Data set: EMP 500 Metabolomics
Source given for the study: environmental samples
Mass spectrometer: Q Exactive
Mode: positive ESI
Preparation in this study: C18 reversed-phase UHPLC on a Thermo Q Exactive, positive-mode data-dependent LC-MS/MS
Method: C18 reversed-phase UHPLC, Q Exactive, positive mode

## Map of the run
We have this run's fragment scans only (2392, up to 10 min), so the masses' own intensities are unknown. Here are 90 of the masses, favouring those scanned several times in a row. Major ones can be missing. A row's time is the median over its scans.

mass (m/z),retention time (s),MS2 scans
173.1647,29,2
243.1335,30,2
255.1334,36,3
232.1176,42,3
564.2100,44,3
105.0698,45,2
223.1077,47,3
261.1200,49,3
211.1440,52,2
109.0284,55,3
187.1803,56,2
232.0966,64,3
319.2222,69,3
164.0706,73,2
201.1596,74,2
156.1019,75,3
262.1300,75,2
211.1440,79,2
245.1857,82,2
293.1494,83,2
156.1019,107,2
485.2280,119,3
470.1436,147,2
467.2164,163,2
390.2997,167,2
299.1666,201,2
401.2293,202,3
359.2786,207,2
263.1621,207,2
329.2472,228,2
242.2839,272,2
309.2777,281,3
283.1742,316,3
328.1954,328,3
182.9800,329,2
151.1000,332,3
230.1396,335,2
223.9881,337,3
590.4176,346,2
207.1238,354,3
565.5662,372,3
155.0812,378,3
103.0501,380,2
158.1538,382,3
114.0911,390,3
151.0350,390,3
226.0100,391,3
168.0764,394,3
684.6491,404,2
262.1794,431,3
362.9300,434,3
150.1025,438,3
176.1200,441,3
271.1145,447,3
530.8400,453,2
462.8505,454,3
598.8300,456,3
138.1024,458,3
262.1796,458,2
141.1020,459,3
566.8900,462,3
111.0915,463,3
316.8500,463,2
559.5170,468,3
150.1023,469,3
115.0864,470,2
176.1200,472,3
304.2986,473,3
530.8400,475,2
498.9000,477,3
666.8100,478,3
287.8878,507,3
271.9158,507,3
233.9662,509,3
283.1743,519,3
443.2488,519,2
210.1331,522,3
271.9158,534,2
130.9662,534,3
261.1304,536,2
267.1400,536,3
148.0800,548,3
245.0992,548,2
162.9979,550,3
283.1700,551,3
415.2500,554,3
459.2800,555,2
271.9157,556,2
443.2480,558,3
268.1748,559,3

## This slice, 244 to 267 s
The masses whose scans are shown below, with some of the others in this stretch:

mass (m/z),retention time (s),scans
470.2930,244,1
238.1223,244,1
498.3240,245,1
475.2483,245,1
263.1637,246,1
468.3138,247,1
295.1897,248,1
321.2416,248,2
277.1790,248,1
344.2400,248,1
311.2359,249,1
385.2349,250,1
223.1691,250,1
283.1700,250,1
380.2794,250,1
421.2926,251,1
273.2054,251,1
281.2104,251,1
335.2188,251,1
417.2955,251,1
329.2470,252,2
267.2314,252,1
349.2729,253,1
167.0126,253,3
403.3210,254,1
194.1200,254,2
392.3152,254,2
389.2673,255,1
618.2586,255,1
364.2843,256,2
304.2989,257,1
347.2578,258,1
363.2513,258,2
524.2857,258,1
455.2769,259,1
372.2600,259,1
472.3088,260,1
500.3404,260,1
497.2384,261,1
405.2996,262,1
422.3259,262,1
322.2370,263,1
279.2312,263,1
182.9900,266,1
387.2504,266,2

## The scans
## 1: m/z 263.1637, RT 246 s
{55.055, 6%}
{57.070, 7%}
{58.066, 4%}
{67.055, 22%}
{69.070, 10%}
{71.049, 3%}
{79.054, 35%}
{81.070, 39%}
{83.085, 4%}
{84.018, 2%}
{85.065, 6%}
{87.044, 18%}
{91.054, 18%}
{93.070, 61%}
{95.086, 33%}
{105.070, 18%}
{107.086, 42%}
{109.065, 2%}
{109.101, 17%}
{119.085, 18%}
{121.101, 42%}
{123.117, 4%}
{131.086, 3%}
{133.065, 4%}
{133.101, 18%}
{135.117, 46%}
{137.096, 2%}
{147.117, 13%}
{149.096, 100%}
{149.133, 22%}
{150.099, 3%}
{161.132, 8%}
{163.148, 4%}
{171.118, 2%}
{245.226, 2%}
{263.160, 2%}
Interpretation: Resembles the [M+H]+ spectrum of FA 18:4;O (m/z 293.2111); the precursor differs by -C2H6. So [M+H]+ of C16H22O3. The formula is firmer than the structure.
Annotated peaks: 161.132: C12H17+ loss of C4H6O3; 149.096: C10H13O+ loss of C6H10O2; 147.117: C11H15+ loss of C5H8O3; 137.096: C9H13O+ loss of C7H10O2; 135.117: C10H15+ loss of C6H8O3; 133.101: C10H13+ loss of C6H10O3; 133.065: C9H9O+ loss of C7H14O2; 131.086: C10H11+ loss of C6H12O3; 123.117: C9H15+ loss of C7H8O3; 121.101: C9H13+ loss of C7H10O3; 119.085: C9H11+ loss of C7H12O3; 109.101: C8H13+ loss of C8H10O3; 107.086: C8H11+ loss of C8H12O3; 105.070: C8H9+ loss of C8H14O3; 95.086: C7H11+ loss of C9H12O3; 93.070: C7H9+ loss of C9H14O3; 91.054: C7H7+ loss of C9H16O3; 83.085: C6H11+ loss of C10H12O3; 81.070: C6H9+ loss of C10H14O3; 79.054: C6H7+ loss of C10H16O3; 71.049: C4H7O+ loss of C12H16O2; 69.070: C5H9+ loss of C11H14O3; 67.055: C5H7+ loss of C11H16O3; 55.055: C4H7+

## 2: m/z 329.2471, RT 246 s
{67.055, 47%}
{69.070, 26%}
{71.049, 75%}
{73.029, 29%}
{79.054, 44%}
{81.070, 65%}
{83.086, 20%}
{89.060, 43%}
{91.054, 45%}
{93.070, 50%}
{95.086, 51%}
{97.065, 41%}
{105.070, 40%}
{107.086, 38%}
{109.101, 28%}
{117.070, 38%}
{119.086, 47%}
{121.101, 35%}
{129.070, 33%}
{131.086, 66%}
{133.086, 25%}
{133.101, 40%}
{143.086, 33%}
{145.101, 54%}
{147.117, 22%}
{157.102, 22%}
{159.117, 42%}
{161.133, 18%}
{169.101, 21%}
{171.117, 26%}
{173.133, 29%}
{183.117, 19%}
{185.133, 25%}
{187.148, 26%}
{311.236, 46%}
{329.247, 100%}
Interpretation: Probably FA 22:5;O, C22H34O3, as [M+H-H2O]+.
Annotated peaks: 329.247: C22H33O2+ (precursor); 311.236: C22H31O+ loss of H2O; 187.148: C14H19+ loss of C8H14O2; 185.133: C14H17+ loss of C8H16O2; 183.117: C14H15+ loss of C8H18O2; 173.133: C13H17+ loss of C9H16O2; 171.117: C13H15+ loss of C9H18O2; 169.101: C13H13+ loss of C9H20O2; 161.133: C12H17+ loss of C10H16O2; 159.117: C12H15+ loss of C10H18O2; 157.102: C12H13+ loss of C10H20O2; 147.117: C11H15+ loss of C11H18O2; 145.101: C11H13+ loss of C11H20O2; 143.086: C11H11+ loss of C11H22O2; 133.101: C10H13+ loss of C12H20O2; 131.086: C10H11+ loss of C12H22O2; 129.070: C10H9+; 121.101: C9H13+; 119.086: C9H11+; 117.070: C9H9+; 109.101: C8H13+; 107.086: C8H11+; 105.070: C8H9+; 97.065: C6H9O+; 95.086: C7H11+; 93.070: C7H9+; 91.054: C7H7+; 83.086: C6H11+; 81.070: C6H9+; 79.054: C6H7+; 73.029: C3H5O2+; 71.049: C4H7O+; 69.070: C5H9+; 67.055: C5H7+

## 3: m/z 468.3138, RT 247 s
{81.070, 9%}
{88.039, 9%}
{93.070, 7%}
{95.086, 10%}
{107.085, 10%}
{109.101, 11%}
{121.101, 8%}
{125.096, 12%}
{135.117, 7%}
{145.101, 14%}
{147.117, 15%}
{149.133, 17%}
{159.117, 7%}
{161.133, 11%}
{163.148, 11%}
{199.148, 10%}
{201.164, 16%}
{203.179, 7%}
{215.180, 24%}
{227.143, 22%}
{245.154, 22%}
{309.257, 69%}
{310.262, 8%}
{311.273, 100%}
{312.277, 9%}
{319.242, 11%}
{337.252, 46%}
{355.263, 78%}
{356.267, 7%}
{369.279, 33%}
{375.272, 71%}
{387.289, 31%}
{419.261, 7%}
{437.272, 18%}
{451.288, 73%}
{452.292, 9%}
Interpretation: Composition C26H46NO4S+; not identified further. Likely class: Steroids and steroid derivatives.
Annotated peaks: 451.288: C26H43O4S+ loss of NH3; 437.272: C25H41O4S+ loss of CH5N; 419.261: C25H39O3S+; 387.289: C25H39O3+; 375.272: C24H39OS+ loss of C2H7NO3; 369.279: C25H37O2+; 355.263: C24H35O2+; 337.252: C24H33O+; 319.242: C24H31+; 311.273: C23H35+; 309.257: C23H33+; 245.154: C16H21O2+; 227.143: C16H19O+; 215.180: C16H23+; 203.179: C15H23+; 201.164: C15H21+; 199.148: C15H19+; 163.148: C12H19+; 161.133: C12H17+; 159.117: C12H15+; 149.133: C11H17+; 147.117: C11H15+; 145.101: C11H13+; 135.117: C10H15+; 125.096: C8H13O+; 121.101: C9H13+; 109.101: C8H13+; 107.085: C8H11+; 95.086: C7H11+; 93.070: C7H9+; 81.070: C6H9+

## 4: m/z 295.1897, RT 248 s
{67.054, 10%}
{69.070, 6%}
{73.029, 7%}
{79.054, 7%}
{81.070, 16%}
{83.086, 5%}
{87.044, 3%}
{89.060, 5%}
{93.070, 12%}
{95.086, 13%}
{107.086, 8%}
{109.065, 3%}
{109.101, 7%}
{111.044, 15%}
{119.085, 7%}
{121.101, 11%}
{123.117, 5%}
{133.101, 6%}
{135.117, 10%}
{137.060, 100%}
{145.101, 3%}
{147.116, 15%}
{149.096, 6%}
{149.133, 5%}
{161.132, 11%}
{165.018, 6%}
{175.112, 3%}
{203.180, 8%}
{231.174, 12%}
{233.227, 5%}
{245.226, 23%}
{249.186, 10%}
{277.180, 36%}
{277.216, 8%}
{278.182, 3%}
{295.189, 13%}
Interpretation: Composition C17H27O4+; not identified further.
Annotated peaks: 295.189: C17H27O4+ (precursor); 277.180: C17H25O3+ loss of H2O; 249.186: C16H25O2+ loss of CH2O2; 231.174: C16H23O+ loss of CH2O2 + H2O; 203.180: C15H23+ loss of C2H4O4; 161.132: C12H17+ loss of C5H10O4; 149.133: C11H17+ loss of C6H10O4; 149.096: C10H13O+ loss of C7H14O3; 147.116: C11H15+ loss of C6H12O4; 137.060: C8H9O2+ loss of C9H18O2; 135.117: C10H15+ loss of C7H12O4; 133.101: C10H13+ loss of C7H14O4; 123.117: C9H15+ loss of C8H12O4; 121.101: C9H13+ loss of C8H14O4; 119.085: C9H11+ loss of C8H16O4; 111.044: C6H7O2+ loss of C11H20O2; 109.101: C8H13+ loss of C9H14O4; 107.086: C8H11+ loss of C9H16O4; 95.086: C7H11+; 93.070: C7H9+; 83.086: C6H11+; 81.070: C6H9+; 79.054: C6H7+; 73.029: C3H5O2+; 69.070: C5H9+; 67.054: C5H7+

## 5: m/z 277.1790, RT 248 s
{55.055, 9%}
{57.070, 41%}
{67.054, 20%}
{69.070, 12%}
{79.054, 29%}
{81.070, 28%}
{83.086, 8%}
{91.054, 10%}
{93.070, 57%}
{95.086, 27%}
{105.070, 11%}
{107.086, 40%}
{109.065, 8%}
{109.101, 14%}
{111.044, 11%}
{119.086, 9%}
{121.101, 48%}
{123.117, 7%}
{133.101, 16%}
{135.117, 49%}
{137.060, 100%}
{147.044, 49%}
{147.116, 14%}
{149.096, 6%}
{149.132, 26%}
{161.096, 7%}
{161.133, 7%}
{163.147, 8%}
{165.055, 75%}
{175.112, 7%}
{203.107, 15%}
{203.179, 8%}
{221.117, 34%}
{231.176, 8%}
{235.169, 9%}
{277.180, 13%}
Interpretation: Composition C17H25O3+; not identified further.
Annotated peaks: 277.180: C17H25O3+ (precursor); 235.169: C15H23O2+ loss of C2H2O; 221.117: C13H17O3+ loss of C4H8; 203.179: C15H23+ loss of C2H2O3; 203.107: C13H15O2+ loss of C4H10O; 175.112: C12H15O+ loss of C5H10O2; 165.055: C9H9O3+ loss of C8H16; 163.147: C12H19+ loss of C5H6O3; 161.133: C12H17+ loss of C5H8O3; 161.096: C11H13O+ loss of C6H12O2; 149.132: C11H17+ loss of C6H8O3; 149.096: C10H13O+ loss of C7H12O2; 147.116: C11H15+ loss of C6H10O3; 147.044: C9H7O2+ loss of C8H18O; 137.060: C8H9O2+ loss of C9H16O; 135.117: C10H15+ loss of C7H10O3; 133.101: C10H13+ loss of C7H12O3; 123.117: C9H15+ loss of C8H10O3; 121.101: C9H13+ loss of C8H12O3; 119.086: C9H11+ loss of C8H14O3; 111.044: C6H7O2+ loss of C11H18O; 109.101: C8H13+ loss of C9H12O3; 109.065: C7H9O+ loss of C10H16O2; 107.086: C8H11+ loss of C9H14O3; 105.070: C8H9+ loss of C9H16O3; 95.086: C7H11+ loss of C10H14O3; 93.070: C7H9+ loss of C10H16O3; 91.054: C7H7+ loss of C10H18O3; 83.086: C6H11+ loss of C11H14O3; 81.070: C6H9+ loss of C11H16O3; 79.054: C6H7+ loss of C11H18O3; 69.070: C5H9+; 67.054: C5H7+; 57.070: C4H9+; 55.055: C4H7+

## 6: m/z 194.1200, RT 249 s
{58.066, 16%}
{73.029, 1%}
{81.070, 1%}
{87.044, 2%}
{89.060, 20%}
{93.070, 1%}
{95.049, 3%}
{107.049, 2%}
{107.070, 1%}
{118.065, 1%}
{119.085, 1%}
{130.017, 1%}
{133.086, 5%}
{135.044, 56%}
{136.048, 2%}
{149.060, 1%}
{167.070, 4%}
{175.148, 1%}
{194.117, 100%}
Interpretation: Ion C11H16NO2+, likely [M+H]+ of C11H15NO2; structure open.
Chance of each structure for C11H15NO2 [M+H]+: Butyl 4-aminobenzoate, CCCCOC(=O)c1ccc(N)cc1, p=0.20; pentyl pyridine-4-carboxylate, CCCCCOC(=O)c1ccncc1, p=0.04; not listed, p=0.76
Annotated peaks: 194.117: C11H16NO2+ (precursor); 135.044: C8H7O2+ loss of C3H9N; 107.049: C7H7O+ loss of C4H9NO; 95.049: C6H7O+ loss of C5H9NO; 58.066: C3H8N+ loss of C8H8O2

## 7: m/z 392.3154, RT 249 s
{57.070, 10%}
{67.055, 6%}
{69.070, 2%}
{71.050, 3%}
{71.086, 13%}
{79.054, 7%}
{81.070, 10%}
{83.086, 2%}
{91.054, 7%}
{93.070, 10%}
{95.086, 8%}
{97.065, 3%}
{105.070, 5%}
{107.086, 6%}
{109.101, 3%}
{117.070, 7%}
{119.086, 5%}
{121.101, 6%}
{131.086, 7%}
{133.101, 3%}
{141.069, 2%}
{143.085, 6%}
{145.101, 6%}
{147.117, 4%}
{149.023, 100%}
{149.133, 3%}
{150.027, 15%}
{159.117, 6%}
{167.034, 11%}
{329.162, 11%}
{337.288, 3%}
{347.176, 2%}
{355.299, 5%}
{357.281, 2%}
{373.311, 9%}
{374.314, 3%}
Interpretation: Ion formula probably C24H42NO3+.
Annotated peaks: 159.117: C12H15+; 149.023: C8H5O3+; 147.117: C11H15+; 145.101: C11H13+; 143.085: C11H11+; 131.086: C10H11+; 121.101: C9H13+; 119.086: C9H11+; 117.070: C9H9+; 107.086: C8H11+; 105.070: C8H9+; 95.086: C7H11+; 93.070: C7H9+; 91.054: C7H7+; 81.070: C6H9+; 79.054: C6H7+; 71.086: C5H11+; 67.055: C5H7+; 57.070: C4H9+

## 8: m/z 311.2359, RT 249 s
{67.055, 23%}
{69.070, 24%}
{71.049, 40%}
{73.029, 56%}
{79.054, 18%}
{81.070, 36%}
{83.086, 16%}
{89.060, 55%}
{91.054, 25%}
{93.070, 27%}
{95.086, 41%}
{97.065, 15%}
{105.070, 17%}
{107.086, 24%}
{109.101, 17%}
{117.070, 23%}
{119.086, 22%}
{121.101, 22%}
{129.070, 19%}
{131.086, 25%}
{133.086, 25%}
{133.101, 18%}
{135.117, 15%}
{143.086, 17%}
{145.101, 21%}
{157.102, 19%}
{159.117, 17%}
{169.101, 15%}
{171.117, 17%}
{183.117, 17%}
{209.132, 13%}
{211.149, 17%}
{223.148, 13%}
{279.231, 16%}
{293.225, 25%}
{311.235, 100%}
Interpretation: Appears at about the same time as scan 2, and together they fit one molecule, C22H34O3, as [M+H-H2O]+ there and [M+H-2H2O]+ here. That would make the ion C22H31O+.
Annotated peaks: 311.235: C22H31O+ (precursor); 293.225: C22H29+ loss of H2O; 223.148: C17H19+ loss of C5H12O; 211.149: C16H19+ loss of C6H12O; 209.132: C16H17+ loss of C6H14O; 183.117: C14H15+ loss of C8H16O; 171.117: C13H15+ loss of C9H16O; 169.101: C13H13+ loss of C9H18O; 159.117: C12H15+ loss of C10H16O; 157.102: C12H13+ loss of C10H18O; 145.101: C11H13+ loss of C11H18O; 143.086: C11H11+ loss of C11H20O; 135.117: C10H15+ loss of C12H16O; 133.101: C10H13+ loss of C12H18O; 131.086: C10H11+ loss of C12H20O; 129.070: C10H9+ loss of C12H22O; 121.101: C9H13+ loss of C13H18O; 119.086: C9H11+ loss of C13H20O; 117.070: C9H9+ loss of C13H22O; 109.101: C8H13+; 107.086: C8H11+; 105.070: C8H9+; 97.065: C6H9O+; 95.086: C7H11+; 93.070: C7H9+; 91.054: C7H7+; 83.086: C6H11+; 81.070: C6H9+; 79.054: C6H7+; 71.049: C4H7O+; 69.070: C5H9+; 67.055: C5H7+

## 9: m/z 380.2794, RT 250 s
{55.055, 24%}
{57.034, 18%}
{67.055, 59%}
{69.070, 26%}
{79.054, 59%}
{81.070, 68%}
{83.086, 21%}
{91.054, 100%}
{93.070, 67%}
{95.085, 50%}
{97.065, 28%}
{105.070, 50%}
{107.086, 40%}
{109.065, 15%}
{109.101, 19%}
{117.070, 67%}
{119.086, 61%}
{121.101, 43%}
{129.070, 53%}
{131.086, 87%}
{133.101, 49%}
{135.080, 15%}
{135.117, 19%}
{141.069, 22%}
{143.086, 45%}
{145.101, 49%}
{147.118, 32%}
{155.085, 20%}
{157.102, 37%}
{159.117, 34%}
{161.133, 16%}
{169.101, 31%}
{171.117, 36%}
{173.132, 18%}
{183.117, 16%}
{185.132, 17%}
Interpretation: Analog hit: 7-hydroxy-1,4a-dimethyl-9-oxo-7-propan-2-yl-2,3,4,4b,5,6,10,10a-octahydrophenanthrene-1-carboxylic acid | CC(C)C1(O)C=C2C(=O)CC3C(C)(C(=O)O)CCCC3(C)C2CC1 | [M+NH4]+ | delta +28.0313 | +C2H4. That gives C22H34O4 ([M+NH4]+). Treat the relationship as a lead only.
Annotated peaks: 185.132: C14H17+; 183.117: C14H15+; 173.132: C13H17+; 171.117: C13H15+; 169.101: C13H13+; 161.133: C12H17+; 159.117: C12H15+; 157.102: C12H13+; 155.085: C12H11+; 147.118: C11H15+; 145.101: C11H13+; 143.086: C11H11+; 135.117: C10H15+; 135.080: C9H11O+; 133.101: C10H13+; 131.086: C10H11+; 129.070: C10H9+; 121.101: C9H13+; 119.086: C9H11+; 117.070: C9H9+; 109.101: C8H13+; 109.065: C7H9O+; 107.086: C8H11+; 105.070: C8H9+; 97.065: C6H9O+; 95.085: C7H11+; 93.070: C7H9+; 91.054: C7H7+; 83.086: C6H11+; 81.070: C6H9+; 79.054: C6H7+; 69.070: C5H9+; 67.055: C5H7+; 55.055: C4H7+

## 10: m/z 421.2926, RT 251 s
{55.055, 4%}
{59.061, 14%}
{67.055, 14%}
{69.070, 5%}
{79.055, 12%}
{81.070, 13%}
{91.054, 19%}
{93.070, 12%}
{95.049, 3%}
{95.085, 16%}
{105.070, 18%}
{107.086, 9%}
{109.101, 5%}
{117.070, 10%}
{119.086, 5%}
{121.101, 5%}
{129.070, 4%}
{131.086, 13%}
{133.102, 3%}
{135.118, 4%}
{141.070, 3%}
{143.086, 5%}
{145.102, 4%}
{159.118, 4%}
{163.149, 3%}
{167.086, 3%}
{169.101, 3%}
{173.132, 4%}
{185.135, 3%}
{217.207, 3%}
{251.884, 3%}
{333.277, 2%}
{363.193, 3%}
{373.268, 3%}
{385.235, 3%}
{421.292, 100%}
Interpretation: Level 3: C25H40O5 | [M+H]+ | C1C(O)(COC(=O)CC(C)C)C2CCC3C1(CCC1C(C)(C(=O)O)CCCC31C)C2 or isomer. Class: Lipids and lipid-like molecules / Prenol lipids.
Annotated peaks: 421.292: C25H41O5+ (precursor); 169.101: C13H13+; 145.102: C11H13+; 143.086: C11H11+; 135.118: C10H15+; 133.102: C10H13+; 131.086: C10H11+; 129.070: C10H9+; 121.101: C9H13+; 119.086: C9H11+; 117.070: C9H9+; 109.101: C8H13+; 107.086: C8H11+; 105.070: C8H9+; 95.085: C7H11+; 95.049: C6H7O+; 93.070: C7H9+; 91.054: C7H7+; 81.070: C6H9+; 79.055: C6H7+; 69.070: C5H9+; 67.055: C5H7+; 55.055: C4H7+

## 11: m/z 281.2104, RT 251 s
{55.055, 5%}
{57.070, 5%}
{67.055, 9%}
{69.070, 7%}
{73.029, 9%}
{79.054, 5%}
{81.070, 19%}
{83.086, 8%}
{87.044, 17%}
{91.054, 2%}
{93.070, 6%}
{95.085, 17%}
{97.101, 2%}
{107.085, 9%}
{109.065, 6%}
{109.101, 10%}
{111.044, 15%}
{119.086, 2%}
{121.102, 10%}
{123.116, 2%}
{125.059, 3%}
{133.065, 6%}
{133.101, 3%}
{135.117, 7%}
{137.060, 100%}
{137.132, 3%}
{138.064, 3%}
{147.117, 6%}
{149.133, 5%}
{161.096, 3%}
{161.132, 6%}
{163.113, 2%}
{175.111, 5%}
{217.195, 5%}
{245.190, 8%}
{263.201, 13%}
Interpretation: Composition C17H29O3+; not identified further.
Annotated peaks: 263.201: C17H27O2+ loss of H2O; 245.190: C17H25O+ loss of 2 H2O; 217.195: C16H25+ loss of CH2O2 + H2O; 161.132: C12H17+ loss of C5H12O3; 149.133: C11H17+ loss of C6H12O3; 147.117: C11H15+ loss of C6H14O3; 137.060: C8H9O2+ loss of C9H20O; 135.117: C10H15+ loss of C7H14O3; 133.065: C9H9O+; 121.102: C9H13+ loss of C8H16O3; 111.044: C6H7O2+ loss of C11H22O; 109.101: C8H13+ loss of C9H16O3; 109.065: C7H9O+ loss of C10H20O2; 107.085: C8H11+ loss of C9H18O3; 95.085: C7H11+ loss of C10H18O3; 93.070: C7H9+ loss of C10H20O3; 87.044: C4H7O2+ loss of C13H22O; 83.086: C6H11+ loss of C11H18O3; 81.070: C6H9+; 79.054: C6H7+; 73.029: C3H5O2+; 69.070: C5H9+; 67.055: C5H7+; 57.070: C4H9+; 55.055: C4H7+

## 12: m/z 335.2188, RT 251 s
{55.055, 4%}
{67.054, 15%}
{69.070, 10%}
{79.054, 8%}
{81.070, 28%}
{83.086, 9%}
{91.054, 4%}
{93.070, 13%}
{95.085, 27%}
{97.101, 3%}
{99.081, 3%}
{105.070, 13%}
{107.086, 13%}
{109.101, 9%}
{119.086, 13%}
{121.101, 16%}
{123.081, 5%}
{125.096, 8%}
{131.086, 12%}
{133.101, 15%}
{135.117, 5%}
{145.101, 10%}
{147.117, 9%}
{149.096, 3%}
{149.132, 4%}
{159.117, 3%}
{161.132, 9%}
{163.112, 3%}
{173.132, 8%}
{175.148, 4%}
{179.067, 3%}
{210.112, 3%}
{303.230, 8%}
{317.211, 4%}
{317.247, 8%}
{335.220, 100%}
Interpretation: Ion C18H32NaO4+, likely [M+Na]+ of C18H32O4; structure open.
Annotated peaks: 335.220: C18H32NaO4+ (precursor); 179.067: C8H12NaO3+ loss of C10H20O; 175.148: C13H19+; 173.132: C13H17+; 163.112: C11H15O+; 161.132: C12H17+; 159.117: C12H15+; 149.132: C11H17+ loss of C7H15NaO4; 149.096: C10H13O+; 147.117: C11H15+; 145.101: C11H13+; 135.117: C10H15+; 133.101: C10H13+; 131.086: C10H11+; 125.096: C8H13O+; 123.081: C8H11O+; 121.101: C9H13+; 119.086: C9H11+; 109.101: C8H13+; 107.086: C8H11+; 105.070: C8H9+; 99.081: C6H11O+; 97.101: C7H13+; 95.085: C7H11+; 93.070: C7H9+; 91.054: C7H7+; 83.086: C6H11+; 81.070: C6H9+; 79.054: C6H7+; 69.070: C5H9+; 67.054: C5H7+; 55.055: C4H7+

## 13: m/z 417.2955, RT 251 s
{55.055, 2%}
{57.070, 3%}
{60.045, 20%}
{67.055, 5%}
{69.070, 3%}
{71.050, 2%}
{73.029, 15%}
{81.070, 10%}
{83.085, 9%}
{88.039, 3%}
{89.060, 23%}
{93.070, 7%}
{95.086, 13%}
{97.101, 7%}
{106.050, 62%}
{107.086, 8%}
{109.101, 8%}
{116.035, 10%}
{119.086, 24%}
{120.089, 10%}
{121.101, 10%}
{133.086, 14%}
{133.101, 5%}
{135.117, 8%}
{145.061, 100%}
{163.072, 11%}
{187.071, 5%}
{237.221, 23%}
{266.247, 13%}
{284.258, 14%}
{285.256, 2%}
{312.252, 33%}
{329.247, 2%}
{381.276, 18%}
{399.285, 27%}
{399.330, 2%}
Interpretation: Ion C21H41N2O6+, likely [M+H]+ of C21H40N2O6; structure open.
Chance of each structure for C21H40N2O6 [M+H]+: CCCCCCCCCCCCCC(O)CC(=O)NCC(=O)NC(CO)C(=O)O (in silico), p=0.15; CC(C)CCCCCCCCCCC(O)CC(=O)NCC(=O)NC(CO)C(=O)O (in silico), p=0.06; not listed, p=0.79
Annotated peaks: 399.285: C21H39N2O5+ loss of H2O; 381.276: C21H37N2O4+ loss of 2 H2O; 312.252: C18H34NO3+ loss of C3H7NO3; 284.258: C17H34NO2+ loss of C4H7NO4; 266.247: C17H32NO+ loss of C4H9NO5; 237.221: C16H29O+ loss of C5H12N2O5; 187.071: C7H11N2O4+; 163.072: C5H11N2O4+; 145.061: C5H9N2O3+; 135.117: C10H15+; 133.101: C10H13+; 121.101: C9H13+; 119.086: C9H11+; 116.035: C4H6NO3+; 109.101: C8H13+; 107.086: C8H11+; 106.050: C3H8NO3+; 97.101: C7H13+; 95.086: C7H11+; 93.070: C7H9+; 83.085: C6H11+; 81.070: C6H9+; 73.029: C3H5O2+; 67.055: C5H7+; 60.045: C2H6NO+

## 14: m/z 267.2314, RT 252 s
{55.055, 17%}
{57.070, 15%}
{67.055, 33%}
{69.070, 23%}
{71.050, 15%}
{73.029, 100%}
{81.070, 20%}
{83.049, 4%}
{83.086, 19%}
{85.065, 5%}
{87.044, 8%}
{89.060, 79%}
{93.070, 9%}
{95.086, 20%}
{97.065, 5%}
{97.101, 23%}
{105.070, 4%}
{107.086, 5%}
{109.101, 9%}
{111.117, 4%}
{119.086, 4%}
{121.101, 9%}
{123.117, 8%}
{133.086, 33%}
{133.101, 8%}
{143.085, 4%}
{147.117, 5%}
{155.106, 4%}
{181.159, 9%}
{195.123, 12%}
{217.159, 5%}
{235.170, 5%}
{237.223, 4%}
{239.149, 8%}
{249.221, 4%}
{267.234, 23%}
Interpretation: Ion C17H31O2+, likely [M+H]+ of C17H30O2; structure open.
Annotated peaks: 267.234: C17H31O2+ (precursor); 249.221: C17H29O+ loss of H2O; 181.159: C12H21O+ loss of C5H10O; 155.106: C9H15O2+ loss of C8H16; 133.101: C10H13+; 123.117: C9H15+ loss of C8H16O2; 121.101: C9H13+ loss of C8H18O2; 119.086: C9H11+; 111.117: C8H15+ loss of C9H16O2; 109.101: C8H13+ loss of C9H18O2; 107.086: C8H11+ loss of C9H20O2; 97.101: C7H13+ loss of C10H18O2; 97.065: C6H9O+ loss of C11H22O; 95.086: C7H11+ loss of C10H20O2; 93.070: C7H9+ loss of C10H22O2; 87.044: C4H7O2+ loss of C13H24; 85.065: C5H9O+ loss of C12H22O; 83.086: C6H11+ loss of C11H20O2; 81.070: C6H9+ loss of C11H22O2; 73.029: C3H5O2+ loss of C14H26; 71.050: C4H7O+ loss of C13H24O; 69.070: C5H9+ loss of C12H22O2; 67.055: C5H7+; 57.070: C4H9+; 55.055: C4H7+

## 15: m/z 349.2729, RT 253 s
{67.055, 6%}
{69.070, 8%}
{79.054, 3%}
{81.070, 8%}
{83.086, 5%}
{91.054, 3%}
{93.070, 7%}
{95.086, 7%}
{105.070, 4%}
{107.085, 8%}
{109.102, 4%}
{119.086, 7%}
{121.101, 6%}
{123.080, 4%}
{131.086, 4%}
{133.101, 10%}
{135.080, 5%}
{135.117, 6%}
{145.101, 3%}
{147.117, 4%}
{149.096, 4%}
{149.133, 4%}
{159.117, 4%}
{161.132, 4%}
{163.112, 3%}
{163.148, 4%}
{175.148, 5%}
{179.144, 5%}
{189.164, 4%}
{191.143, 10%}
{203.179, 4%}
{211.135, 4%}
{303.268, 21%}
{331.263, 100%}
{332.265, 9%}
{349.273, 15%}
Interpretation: Composition C22H37O3+; not identified further.
Annotated peaks: 349.273: C22H37O3+ (precursor); 331.263: C22H35O2+ loss of H2O; 303.268: C21H35O+ loss of CH2O2; 191.143: C13H19O+ loss of C9H18O2; 179.144: C12H19O+ loss of C10H18O2; 175.148: C13H19+ loss of C9H18O3; 149.096: C10H13O+; 135.117: C10H15+; 135.080: C9H11O+; 133.101: C10H13+; 123.080: C8H11O+; 121.101: C9H13+; 119.086: C9H11+; 109.102: C8H13+; 107.085: C8H11+; 95.086: C7H11+; 93.070: C7H9+; 83.086: C6H11+; 81.070: C6H9+; 69.070: C5H9+; 67.055: C5H7+

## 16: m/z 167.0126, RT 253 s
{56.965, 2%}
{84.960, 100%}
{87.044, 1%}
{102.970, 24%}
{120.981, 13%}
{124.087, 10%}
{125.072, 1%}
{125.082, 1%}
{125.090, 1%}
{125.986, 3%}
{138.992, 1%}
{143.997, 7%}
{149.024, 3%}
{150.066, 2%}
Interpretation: Reads as inorganic or metal-containing ion.

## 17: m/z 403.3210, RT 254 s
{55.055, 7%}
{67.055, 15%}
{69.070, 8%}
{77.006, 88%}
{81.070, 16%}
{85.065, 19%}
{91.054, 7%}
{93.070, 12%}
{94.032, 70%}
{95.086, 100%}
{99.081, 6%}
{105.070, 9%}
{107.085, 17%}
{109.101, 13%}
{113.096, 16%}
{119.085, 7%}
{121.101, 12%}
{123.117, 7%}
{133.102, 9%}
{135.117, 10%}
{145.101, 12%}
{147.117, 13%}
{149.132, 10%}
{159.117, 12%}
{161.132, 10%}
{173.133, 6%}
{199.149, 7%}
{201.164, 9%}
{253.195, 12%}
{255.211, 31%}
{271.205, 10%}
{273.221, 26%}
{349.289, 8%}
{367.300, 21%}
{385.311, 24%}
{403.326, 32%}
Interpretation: Composition C26H43O3+; not identified further.
Annotated peaks: 385.311: C26H41O2+ loss of H2O; 367.300: C26H39O+ loss of 2 H2O; 349.289: C26H37+ loss of 3 H2O; 273.221: C19H29O+ loss of C7H14O2; 271.205: C19H27O+ loss of C7H16O2; 255.211: C19H27+ loss of C7H16O3; 201.164: C15H21+; 199.149: C15H19+; 173.133: C13H17+; 161.132: C12H17+; 159.117: C12H15+; 149.132: C11H17+; 147.117: C11H15+; 145.101: C11H13+; 135.117: C10H15+; 133.102: C10H13+; 123.117: C9H15+; 121.101: C9H13+; 119.085: C9H11+; 113.096: C7H13O+; 109.101: C8H13+; 107.085: C8H11+; 105.070: C8H9+; 99.081: C6H11O+; 95.086: C7H11+; 93.070: C7H9+; 91.054: C7H7+; 85.065: C5H9O+; 81.070: C6H9+; 69.070: C5H9+; 67.055: C5H7+; 55.055: C4H7+

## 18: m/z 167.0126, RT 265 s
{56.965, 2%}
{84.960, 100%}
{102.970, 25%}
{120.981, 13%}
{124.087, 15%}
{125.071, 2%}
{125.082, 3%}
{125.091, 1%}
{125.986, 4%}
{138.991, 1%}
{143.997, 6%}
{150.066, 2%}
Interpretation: Probably not a sample metabolite as such: calcium adduct ion, CaC5H7N2O2+.

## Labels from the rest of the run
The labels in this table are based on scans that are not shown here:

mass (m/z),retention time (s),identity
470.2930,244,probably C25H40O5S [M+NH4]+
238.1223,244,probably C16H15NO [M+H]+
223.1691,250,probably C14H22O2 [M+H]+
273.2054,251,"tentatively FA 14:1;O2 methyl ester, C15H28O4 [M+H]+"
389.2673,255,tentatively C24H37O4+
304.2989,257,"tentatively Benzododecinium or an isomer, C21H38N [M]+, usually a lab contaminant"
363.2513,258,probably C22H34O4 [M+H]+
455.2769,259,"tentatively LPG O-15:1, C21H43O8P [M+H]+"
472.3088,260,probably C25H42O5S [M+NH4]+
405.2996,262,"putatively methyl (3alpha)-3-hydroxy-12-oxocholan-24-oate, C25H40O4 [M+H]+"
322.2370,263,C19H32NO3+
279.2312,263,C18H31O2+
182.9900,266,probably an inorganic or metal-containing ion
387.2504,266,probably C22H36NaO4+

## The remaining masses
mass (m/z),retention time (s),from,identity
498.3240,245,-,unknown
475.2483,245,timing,probably [M+Na]+ of the molecule that gives 470.2930 (C25H40O5S)
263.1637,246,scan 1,probably C16H22O3 [M+H]+
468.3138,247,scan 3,C26H46NO4S+
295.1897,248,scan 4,C17H27O4+
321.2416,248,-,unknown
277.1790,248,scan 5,C17H25O3+
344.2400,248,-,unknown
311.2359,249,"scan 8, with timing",probably [M+H-2H2O]+ of the molecule that gives 329.2470 (likely FA 22:5;O)
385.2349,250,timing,probably [M+Na]+ of the molecule that gives 380.2794 (C22H34O4)
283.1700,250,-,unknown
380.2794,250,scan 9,probably C22H34O4 [M+NH4]+
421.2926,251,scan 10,"tentatively CC(C)CC(=O)OCC1(O)CC23CCC4C(C)(C(=O)O)CCCC4(C)C2CCC1C3 or an isomer, C25H40O5 [M+H]+"
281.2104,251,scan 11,C17H29O3+
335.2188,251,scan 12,probably C18H32O4 [M+Na]+
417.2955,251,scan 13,probably C21H40N2O6 [M+H]+
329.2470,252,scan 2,"likely FA 22:5;O, C22H34O3 [M+H-H2O]+"
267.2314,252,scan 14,probably C17H30O2 [M+H]+
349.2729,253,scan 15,C22H37O3+
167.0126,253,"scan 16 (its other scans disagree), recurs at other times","probably an inorganic or metal-containing ion (perhaps background, or a peak's tail)"
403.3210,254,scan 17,C26H43O3+
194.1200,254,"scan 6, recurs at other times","probably C11H15NO2 [M+H]+ (perhaps background, or a peak's tail)"
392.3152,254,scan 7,tentatively C24H42NO3+
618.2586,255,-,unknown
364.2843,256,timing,probably [M+NH4]+ of the molecule that gives 329.2470 (likely FA 22:5;O)
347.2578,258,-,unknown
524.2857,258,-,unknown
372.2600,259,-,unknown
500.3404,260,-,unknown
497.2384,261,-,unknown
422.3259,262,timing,probably [M+NH4]+ of the molecule that gives 405.2996 (C25H40O4)

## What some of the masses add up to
- At 244 s, 2 masses probably come from one molecule, C25H40O5S: 470.2930 [M+NH4]+ and 475.2483 [M+Na]+.
- At 250 s, 2 masses probably come from one molecule, C22H34O4: 380.2794 [M+NH4]+ and 385.2349 [M+Na]+.
- At 252 s, 3 masses probably come from one molecule, likely FA 22:5;O (C22H34O3): 329.2470 [M+H-H2O]+, 364.2843 [M+NH4]+ and 311.2359 [M+H-2H2O]+.
- At 262 s, 2 masses probably come from one molecule, putatively methyl (3alpha)-3-hydroxy-12-oxocholan-24-oate (C25H40O4): 405.2996 [M+H]+ and 422.3259 [M+NH4]+.